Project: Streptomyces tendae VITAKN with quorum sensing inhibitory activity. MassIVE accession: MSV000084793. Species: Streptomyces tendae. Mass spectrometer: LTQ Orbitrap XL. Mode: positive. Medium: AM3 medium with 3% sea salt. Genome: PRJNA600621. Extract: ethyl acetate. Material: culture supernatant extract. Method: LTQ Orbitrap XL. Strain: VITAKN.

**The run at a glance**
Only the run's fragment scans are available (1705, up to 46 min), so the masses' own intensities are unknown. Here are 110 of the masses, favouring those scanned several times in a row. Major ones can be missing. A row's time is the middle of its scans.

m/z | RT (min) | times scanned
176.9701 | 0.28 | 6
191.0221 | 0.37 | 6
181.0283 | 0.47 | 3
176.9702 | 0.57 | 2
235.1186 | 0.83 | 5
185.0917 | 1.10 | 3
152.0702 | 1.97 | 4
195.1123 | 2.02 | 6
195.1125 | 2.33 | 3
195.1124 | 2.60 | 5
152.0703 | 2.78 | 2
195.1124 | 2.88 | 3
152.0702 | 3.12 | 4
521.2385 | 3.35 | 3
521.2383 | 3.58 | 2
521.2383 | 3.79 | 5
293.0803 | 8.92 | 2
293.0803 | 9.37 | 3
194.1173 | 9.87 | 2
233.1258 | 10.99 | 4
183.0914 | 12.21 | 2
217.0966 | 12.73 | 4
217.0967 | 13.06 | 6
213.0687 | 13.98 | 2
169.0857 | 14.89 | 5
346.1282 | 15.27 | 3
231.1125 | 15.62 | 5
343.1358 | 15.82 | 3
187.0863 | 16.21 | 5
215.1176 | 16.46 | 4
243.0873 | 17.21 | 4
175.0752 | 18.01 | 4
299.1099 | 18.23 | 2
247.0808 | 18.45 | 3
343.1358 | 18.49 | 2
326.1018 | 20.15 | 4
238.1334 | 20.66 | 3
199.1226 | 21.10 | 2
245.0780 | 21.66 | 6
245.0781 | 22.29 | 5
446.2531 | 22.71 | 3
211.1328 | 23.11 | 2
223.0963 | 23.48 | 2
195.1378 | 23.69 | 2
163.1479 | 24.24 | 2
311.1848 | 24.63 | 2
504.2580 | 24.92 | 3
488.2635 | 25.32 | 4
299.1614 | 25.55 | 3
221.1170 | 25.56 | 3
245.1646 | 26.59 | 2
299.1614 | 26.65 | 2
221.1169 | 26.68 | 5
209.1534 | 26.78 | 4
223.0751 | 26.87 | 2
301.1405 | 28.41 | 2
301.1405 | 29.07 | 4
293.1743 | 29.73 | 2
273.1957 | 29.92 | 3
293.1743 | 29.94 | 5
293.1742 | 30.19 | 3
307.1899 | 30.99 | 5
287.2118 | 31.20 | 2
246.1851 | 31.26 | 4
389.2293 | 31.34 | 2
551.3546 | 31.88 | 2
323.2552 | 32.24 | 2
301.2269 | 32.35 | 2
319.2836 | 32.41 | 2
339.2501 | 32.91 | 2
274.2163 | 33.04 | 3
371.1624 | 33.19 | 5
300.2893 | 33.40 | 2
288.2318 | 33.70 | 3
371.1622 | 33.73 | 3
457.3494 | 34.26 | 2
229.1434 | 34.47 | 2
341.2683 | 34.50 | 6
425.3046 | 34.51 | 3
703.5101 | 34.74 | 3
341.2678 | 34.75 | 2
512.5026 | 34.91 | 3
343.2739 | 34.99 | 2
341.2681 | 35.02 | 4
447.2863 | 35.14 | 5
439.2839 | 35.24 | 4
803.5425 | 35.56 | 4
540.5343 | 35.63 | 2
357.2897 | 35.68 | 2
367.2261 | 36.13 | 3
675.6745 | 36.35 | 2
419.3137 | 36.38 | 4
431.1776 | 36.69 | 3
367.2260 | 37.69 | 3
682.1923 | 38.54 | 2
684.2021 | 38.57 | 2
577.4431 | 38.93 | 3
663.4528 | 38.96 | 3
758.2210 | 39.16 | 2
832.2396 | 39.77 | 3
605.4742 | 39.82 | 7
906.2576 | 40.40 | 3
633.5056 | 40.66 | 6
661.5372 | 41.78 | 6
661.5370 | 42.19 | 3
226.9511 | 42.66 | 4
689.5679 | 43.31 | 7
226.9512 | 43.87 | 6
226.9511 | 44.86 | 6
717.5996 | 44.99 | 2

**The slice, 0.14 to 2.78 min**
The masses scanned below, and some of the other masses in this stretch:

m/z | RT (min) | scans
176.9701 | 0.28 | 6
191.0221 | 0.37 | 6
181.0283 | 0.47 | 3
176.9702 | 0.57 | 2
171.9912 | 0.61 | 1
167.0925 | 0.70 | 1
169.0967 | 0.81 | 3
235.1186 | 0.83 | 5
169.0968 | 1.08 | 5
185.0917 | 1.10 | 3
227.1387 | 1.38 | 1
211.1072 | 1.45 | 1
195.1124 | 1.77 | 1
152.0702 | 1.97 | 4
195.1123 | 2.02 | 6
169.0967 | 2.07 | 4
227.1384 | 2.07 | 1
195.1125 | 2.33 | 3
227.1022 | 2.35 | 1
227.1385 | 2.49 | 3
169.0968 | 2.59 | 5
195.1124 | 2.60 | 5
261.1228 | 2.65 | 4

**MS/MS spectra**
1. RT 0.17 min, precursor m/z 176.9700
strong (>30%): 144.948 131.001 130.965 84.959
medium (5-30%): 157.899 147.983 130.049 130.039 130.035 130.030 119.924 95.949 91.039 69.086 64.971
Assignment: Reads as inorganic or metal-containing ion. (p = 0.80)

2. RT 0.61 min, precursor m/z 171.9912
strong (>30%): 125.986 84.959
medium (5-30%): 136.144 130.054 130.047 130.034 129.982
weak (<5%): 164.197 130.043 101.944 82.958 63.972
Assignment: Reads as inorganic or metal-containing ion. (p = 0.65)

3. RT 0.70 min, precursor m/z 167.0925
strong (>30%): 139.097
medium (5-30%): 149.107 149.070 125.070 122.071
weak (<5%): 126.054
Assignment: Tentatively 4-amino-5-formamidomethyl-2-methylpyrimidine, Cc1ncc(CNC=O)c(N)n1 (C7H10N4O, [M+H]+). (p = 0.61).
Peak formulas, by exact mass:
m/z 122.071 C6H8N3+
m/z 125.070 C6H9N2O+
m/z 139.097 C6H11N4+
Structure candidates for C7H10N4O [M+H]+, most likely first:
0.61 4-amino-5-formamidomethyl-2-methylpyrimidine, Cc1ncc(CNC=O)c(N)n1
0.39 not listed

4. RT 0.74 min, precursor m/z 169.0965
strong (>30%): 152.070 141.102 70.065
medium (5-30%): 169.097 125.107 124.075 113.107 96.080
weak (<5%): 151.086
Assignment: Tentatively Cyclo(-Ala-Pro), CC1N=C(O)C2CCCN2C1=O (C8H12N2O2, [M+H]+). (p = 0.60). Likely class: Carboxylic acids and derivatives.
Peak formulas, by exact mass:
m/z 70.065 C4H8N+
m/z 96.080 C6H10N+
m/z 113.107 C6H13N2+
m/z 124.075 C7H10NO+
m/z 125.107 C7H13N2+
m/z 141.102 C7H13N2O+
m/z 151.086 C8H11N2O+
m/z 152.070 C8H10NO2+
m/z 169.097 precursor
Structure candidates for C8H12N2O2 [M+H]+, most likely first:
0.60 Cyclo(-Ala-Pro), CC1N=C(O)C2CCCN2C1=O
0.40 not listed

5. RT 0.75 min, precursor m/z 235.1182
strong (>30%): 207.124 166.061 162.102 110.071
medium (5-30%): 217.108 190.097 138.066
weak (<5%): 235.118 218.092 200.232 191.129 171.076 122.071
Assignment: Tentatively Cyclo(his-pro), O=C1C(Cc2cnc[nH]2)N=C(O)C2CCCN12 (C11H14N4O2, [M+H]+). (p = 0.58).
Peak formulas, by exact mass:
m/z 110.071 C5H8N3+
m/z 138.066 C6H8N3O+
m/z 162.102 C9H12N3+
m/z 166.061 C7H8N3O2+
m/z 190.097 C10H12N3O+
m/z 207.124 C10H15N4O+
m/z 217.108 C11H13N4O+
m/z 218.092 C11H12N3O2+
m/z 235.118 precursor
Structure candidates, most likely first:
0.58 Cyclo(his-pro), O=C1C(Cc2cnc[nH]2)N=C(O)C2CCCN12 as [M+H]+
0.05 Pro-His, O=C(O)C(Cc1cnc[nH]1)NC(=O)C1CCCN1 as [M+H-H2O]+
0.37 not listed

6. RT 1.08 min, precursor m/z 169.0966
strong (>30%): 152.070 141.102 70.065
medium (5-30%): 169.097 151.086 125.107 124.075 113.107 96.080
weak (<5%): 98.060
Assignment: Tentatively Cyclo(-Ala-Pro), CC1N=C(O)C2CCCN2C1=O (C8H12N2O2, [M+H]+). (p = 0.60).
Peak formulas, by exact mass:
m/z 70.065 C4H8N+
m/z 96.080 C6H10N+
m/z 113.107 C6H13N2+
m/z 124.075 C7H10NO+
m/z 125.107 C7H13N2+
m/z 141.102 C7H13N2O+
m/z 151.086 C8H11N2O+
m/z 152.070 C8H10NO2+
m/z 169.097 precursor
Structure candidates for C8H12N2O2 [M+H]+, most likely first:
0.60 Cyclo(-Ala-Pro), CC1N=C(O)C2CCCN2C1=O
0.40 not listed

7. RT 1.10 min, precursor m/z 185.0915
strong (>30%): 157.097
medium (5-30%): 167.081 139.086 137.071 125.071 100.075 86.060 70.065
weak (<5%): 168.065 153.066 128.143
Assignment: Likely formula C8H12N2O3 ([M+H]+, ion C8H13N2O3+). (p = 0.74).
Peak formulas, by exact mass:
m/z 70.065 C4H8N+
m/z 86.060 C4H8NO+
m/z 100.075 C5H10NO+
m/z 125.071 C6H9N2O+
m/z 137.071 C7H9N2O+
m/z 139.086 C7H11N2O+
m/z 157.097 C7H13N2O2+
m/z 167.081 C8H11N2O2+
Structure candidates for C8H12N2O3 [M+H]+, most likely first:
0.38 O=C1NC(CO)C(=O)N2CCCC12
0.04 O=C1C(CO)NC(=O)N2CCCC12
0.03 S,R,R-cyclo(Ala, OHPro), CC1N=C(O)C2CC(O)CN2C1=O
0.55 not listed

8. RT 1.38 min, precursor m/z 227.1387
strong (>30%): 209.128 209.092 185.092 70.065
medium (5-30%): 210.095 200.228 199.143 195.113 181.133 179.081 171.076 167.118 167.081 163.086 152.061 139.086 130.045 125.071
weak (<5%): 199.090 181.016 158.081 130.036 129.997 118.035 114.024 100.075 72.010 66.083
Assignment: Best ion formula, uncertain: C11H19N2O3+. (p = 0.64).
Peak formulas, by exact mass:
m/z 70.065 C4H8N+
m/z 100.075 C5H10NO+
m/z 125.071 C6H9N2O+
m/z 139.086 C7H11N2O+
m/z 158.081 C7H12NO3+
m/z 163.086 C9H11N2O+
m/z 167.081 C8H11N2O2+
m/z 167.118 C9H15N2O+
m/z 171.076 C7H11N2O3+
m/z 179.081 C9H11N2O2+
m/z 181.133 C10H17N2O+
m/z 185.092 C8H13N2O3+
m/z 195.113 C10H15N2O2+
m/z 199.143 C10H19N2O2+
m/z 209.128 C11H17N2O2+

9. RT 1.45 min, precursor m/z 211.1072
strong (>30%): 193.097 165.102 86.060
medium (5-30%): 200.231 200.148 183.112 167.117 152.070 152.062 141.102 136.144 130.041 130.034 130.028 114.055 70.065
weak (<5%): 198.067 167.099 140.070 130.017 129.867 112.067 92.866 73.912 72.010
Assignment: Likely formula C10H14N2O3 ([M+H]+, ion C10H15N2O3+). (p = 0.72).
Peak formulas, by exact mass:
m/z 70.065 C4H8N+
m/z 86.060 C4H8NO+
m/z 114.055 C5H8NO2+
m/z 140.070 C7H10NO2+
m/z 141.102 C7H13N2O+
m/z 152.070 C8H10NO2+
m/z 165.102 C9H13N2O+
m/z 167.117 C9H15N2O+
m/z 183.112 C9H15N2O2+
m/z 193.097 C10H13N2O2+
Structure candidates for C10H14N2O3 [M+H]+, most likely first:
0.15 Cyclic-Pro-hyp, O=C1C2CC(O)CN2C(=O)C2CCCN12
0.08 Pelopurin A, O=C1C2CCCN2C(=O)C2(O)CCCN12
0.03 O=C1C2C(O)CCN2C(=O)C2CCCN12 (in silico)
0.74 not listed

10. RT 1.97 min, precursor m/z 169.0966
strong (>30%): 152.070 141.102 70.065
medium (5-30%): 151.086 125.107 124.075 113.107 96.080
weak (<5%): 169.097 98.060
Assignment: Tentatively Cyclo(-Ala-Pro), CC1N=C(O)C2CCCN2C1=O (C8H12N2O2, [M+H]+). (p = 0.60). Likely class: Carboxylic acids and derivatives.
Peak formulas, by exact mass:
m/z 70.065 C4H8N+
m/z 96.080 C6H10N+
m/z 113.107 C6H13N2+
m/z 124.075 C7H10NO+
m/z 125.107 C7H13N2+
m/z 141.102 C7H13N2O+
m/z 151.086 C8H11N2O+
m/z 152.070 C8H10NO2+
m/z 169.097 precursor
Structure candidates for C8H12N2O2 [M+H]+, most likely first:
0.60 Cyclo(-Ala-Pro), CC1N=C(O)C2CCCN2C1=O
0.40 not listed

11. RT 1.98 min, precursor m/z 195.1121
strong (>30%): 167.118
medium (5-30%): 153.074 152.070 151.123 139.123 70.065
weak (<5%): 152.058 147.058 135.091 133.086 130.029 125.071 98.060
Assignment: [M+H]+ of C10H14N2O2; a weak lead is O=C1C2CCCN2C(=O)C2CCCN12 or something close to it. (p = 0.50).
Peak formulas, by exact mass:
m/z 70.065 C4H8N+
m/z 125.071 C6H9N2O+
m/z 139.123 C8H15N2+
m/z 151.123 C9H15N2+
m/z 152.070 C8H10NO2+
m/z 167.118 C9H15N2O+

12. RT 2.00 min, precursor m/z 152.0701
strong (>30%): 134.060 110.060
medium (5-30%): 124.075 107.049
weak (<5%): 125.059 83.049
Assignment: The ion is C8H10NO2+. (p = 1.00).
Peak formulas, by exact mass:
m/z 107.049 C7H7O+
m/z 110.060 C6H8NO+
m/z 124.075 C7H10NO+
m/z 134.060 C8H8NO+

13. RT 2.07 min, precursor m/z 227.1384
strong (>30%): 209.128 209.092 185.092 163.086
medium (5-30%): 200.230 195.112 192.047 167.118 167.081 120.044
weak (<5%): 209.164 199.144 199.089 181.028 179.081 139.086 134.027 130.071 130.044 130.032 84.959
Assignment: Best ion formula, uncertain: C11H19N2O3+. (p = 0.64).
Peak formulas, by exact mass:
m/z 120.044 C7H6NO+
m/z 163.086 C9H11N2O+
m/z 167.081 C8H11N2O2+
m/z 167.118 C9H15N2O+
m/z 185.092 C8H13N2O3+
m/z 195.112 C10H15N2O2+
m/z 209.128 C11H17N2O2+

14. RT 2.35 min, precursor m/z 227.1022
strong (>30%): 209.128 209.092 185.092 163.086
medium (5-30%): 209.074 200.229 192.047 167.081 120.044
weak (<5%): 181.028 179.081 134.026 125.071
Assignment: Best ion formula, uncertain: C10H15N2O4+. (p = 0.63).
Peak formulas, by exact mass:
m/z 120.044 C7H6NO+
m/z 163.086 C9H11N2O+
m/z 167.081 C8H11N2O2+
m/z 185.092 C8H13N2O3+
m/z 209.092 C10H13N2O3+

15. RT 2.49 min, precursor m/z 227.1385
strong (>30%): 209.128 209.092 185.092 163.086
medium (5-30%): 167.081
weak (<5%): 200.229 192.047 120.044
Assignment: Best ion formula, uncertain: C11H19N2O3+. (p = 0.64).
Peak formulas, by exact mass:
m/z 163.086 C9H11N2O+
m/z 167.081 C8H11N2O2+
m/z 185.092 C8H13N2O3+
m/z 209.128 C11H17N2O2+

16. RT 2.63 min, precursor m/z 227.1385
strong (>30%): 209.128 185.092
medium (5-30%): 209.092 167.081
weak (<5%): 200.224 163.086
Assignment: Best ion formula, uncertain: C11H19N2O3+. (p = 0.64).
Peak formulas, by exact mass:
m/z 163.086 C9H11N2O+
m/z 167.081 C8H11N2O2+
m/z 185.092 C8H13N2O3+
m/z 209.128 C11H17N2O2+

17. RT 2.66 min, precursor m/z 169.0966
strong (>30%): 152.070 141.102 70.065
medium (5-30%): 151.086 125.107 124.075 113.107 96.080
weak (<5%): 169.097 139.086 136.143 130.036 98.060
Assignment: Tentatively Cyclo(-Ala-Pro), CC1N=C(O)C2CCCN2C1=O (C8H12N2O2, [M+H]+). (p = 0.60). Likely class: Carboxylic acids and derivatives.
Peak formulas, by exact mass:
m/z 70.065 C4H8N+
m/z 96.080 C6H10N+
m/z 113.107 C6H13N2+
m/z 124.075 C7H10NO+
m/z 125.107 C7H13N2+
m/z 139.086 C7H11N2O+
m/z 141.102 C7H13N2O+
m/z 151.086 C8H11N2O+
m/z 152.070 C8H10NO2+
m/z 169.097 precursor
Structure candidates for C8H12N2O2 [M+H]+, most likely first:
0.60 Cyclo(-Ala-Pro), CC1N=C(O)C2CCCN2C1=O
0.40 not listed

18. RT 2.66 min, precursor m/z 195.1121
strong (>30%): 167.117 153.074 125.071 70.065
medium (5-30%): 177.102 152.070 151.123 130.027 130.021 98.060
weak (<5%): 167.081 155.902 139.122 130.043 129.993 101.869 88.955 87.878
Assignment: [M+H]+ of C10H14N2O2; a weak lead is O=C1C2CCCN2C(=O)C2CCCN12 or something close to it. (p = 0.51).
Peak formulas, by exact mass:
m/z 70.065 C4H8N+
m/z 98.060 C5H8NO+
m/z 125.071 C6H9N2O+
m/z 139.122 C8H15N2+
m/z 151.123 C9H15N2+
m/z 152.070 C8H10NO2+
m/z 167.117 C9H15N2O+
m/z 177.102 C10H13N2O+

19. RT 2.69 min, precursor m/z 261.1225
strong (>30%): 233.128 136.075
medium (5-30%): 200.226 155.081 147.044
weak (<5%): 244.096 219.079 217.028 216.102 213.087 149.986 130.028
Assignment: Likely formula C14H16N2O3 ([M+H]+, ion C14H17N2O3+). (p = 0.72).
Peak formulas, by exact mass:
m/z 136.075 C8H10NO+
m/z 147.044 C9H7O2+
m/z 155.081 C7H11N2O2+
m/z 216.102 C13H14NO2+
m/z 233.128 C13H17N2O2+
Structure candidates for C14H16N2O3 [M+H]+, most likely first:
0.15 cyclo(tyrosyl-prolyl), O=C1NC(Cc2ccc(O)cc2)C(=O)N2CCCC12
0.85 not listed

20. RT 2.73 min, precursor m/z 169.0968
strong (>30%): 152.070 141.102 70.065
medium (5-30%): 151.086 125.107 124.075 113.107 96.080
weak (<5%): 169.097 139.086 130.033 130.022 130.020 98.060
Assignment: Tentatively Cyclo(-Ala-Pro), CC1N=C(O)C2CCCN2C1=O (C8H12N2O2, [M+H]+). (p = 0.60). Likely class: Carboxylic acids and derivatives.
Peak formulas, by exact mass:
m/z 70.065 C4H8N+
m/z 96.080 C6H10N+
m/z 113.107 C6H13N2+
m/z 124.075 C7H10NO+
m/z 125.107 C7H13N2+
m/z 141.102 C7H13N2O+
m/z 151.086 C8H11N2O+
m/z 152.070 C8H10NO2+
m/z 169.097 precursor
Structure candidates for C8H12N2O2 [M+H]+, most likely first:
0.60 Cyclo(-Ala-Pro), CC1N=C(O)C2CCCN2C1=O
0.40 not listed

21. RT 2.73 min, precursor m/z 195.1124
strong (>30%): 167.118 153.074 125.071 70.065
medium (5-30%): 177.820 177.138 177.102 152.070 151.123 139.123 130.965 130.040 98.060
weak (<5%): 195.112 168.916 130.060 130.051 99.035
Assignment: [M+H]+ of C10H14N2O2; a weak lead is O=C1C2CCCN2C(=O)C2CCCN12 or something close to it. (p = 0.52).
Peak formulas, by exact mass:
m/z 70.065 C4H8N+
m/z 98.060 C5H8NO+
m/z 125.071 C6H9N2O+
m/z 139.123 C8H15N2+
m/z 151.123 C9H15N2+
m/z 152.070 C8H10NO2+
m/z 167.118 C9H15N2O+
m/z 177.102 C10H13N2O+
m/z 195.112 precursor

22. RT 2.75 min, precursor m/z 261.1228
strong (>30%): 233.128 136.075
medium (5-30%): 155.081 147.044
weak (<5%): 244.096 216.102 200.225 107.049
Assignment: Likely formula C14H16N2O3 ([M+H]+, ion C14H17N2O3+). (p = 0.73).
Peak formulas, by exact mass:
m/z 136.075 C8H10NO+
m/z 147.044 C9H7O2+
m/z 155.081 C7H11N2O2+
m/z 233.128 C13H17N2O2+
Structure candidates for C14H16N2O3 [M+H]+, most likely first:
0.16 cyclo(tyrosyl-prolyl), O=C1NC(Cc2ccc(O)cc2)C(=O)N2CCCC12
0.84 not listed

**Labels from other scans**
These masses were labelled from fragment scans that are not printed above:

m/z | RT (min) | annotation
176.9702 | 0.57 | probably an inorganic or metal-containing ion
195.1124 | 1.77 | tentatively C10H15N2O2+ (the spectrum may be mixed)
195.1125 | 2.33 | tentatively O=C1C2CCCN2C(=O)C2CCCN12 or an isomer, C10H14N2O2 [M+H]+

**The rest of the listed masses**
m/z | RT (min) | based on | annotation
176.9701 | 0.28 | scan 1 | probably an inorganic or metal-containing ion
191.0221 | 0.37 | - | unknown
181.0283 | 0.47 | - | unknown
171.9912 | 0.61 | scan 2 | probably an inorganic or metal-containing ion
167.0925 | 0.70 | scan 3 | tentatively 4-amino-5-formamidomethyl-2-methylpyrimidine, C7H10N4O [M+H]+
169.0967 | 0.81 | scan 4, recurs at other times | tentatively Cyclo(-Ala-Pro), C8H12N2O2 [M+H]+ (perhaps background, or a peak's tail)
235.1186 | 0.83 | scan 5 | tentatively Cyclo(his-pro), C11H14N4O2 [M+H]+
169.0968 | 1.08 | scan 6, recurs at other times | tentatively Cyclo(-Ala-Pro), C8H12N2O2 [M+H]+ (perhaps background, or a peak's tail)
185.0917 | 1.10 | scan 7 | probably C8H12N2O3 [M+H]+
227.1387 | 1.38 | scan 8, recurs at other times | tentatively C11H19N2O3+ (perhaps background, or a peak's tail)
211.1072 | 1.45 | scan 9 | probably C10H14N2O3 [M+H]+
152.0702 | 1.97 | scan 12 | C8H10NO2+
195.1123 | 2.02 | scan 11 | tentatively O=C1C2CCCN2C(=O)C2CCCN12 or an isomer, C10H14N2O2 [M+H]+
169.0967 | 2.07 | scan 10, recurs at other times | tentatively Cyclo(-Ala-Pro), C8H12N2O2 [M+H]+ (perhaps background, or a peak's tail)
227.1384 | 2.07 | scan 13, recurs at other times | tentatively C11H19N2O3+ (perhaps background, or a peak's tail)
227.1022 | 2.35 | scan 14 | tentatively C10H15N2O4+
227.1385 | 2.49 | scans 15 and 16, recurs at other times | tentatively C11H19N2O3+ (perhaps background, or a peak's tail)
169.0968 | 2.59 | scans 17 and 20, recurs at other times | tentatively Cyclo(-Ala-Pro), C8H12N2O2 [M+H]+ (perhaps background, or a peak's tail)
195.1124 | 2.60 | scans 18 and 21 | tentatively O=C1C2CCCN2C(=O)C2CCCN12 or an isomer, C10H14N2O2 [M+H]+
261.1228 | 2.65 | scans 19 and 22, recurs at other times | probably C14H16N2O3 [M+H]+ (perhaps background, or a peak's tail)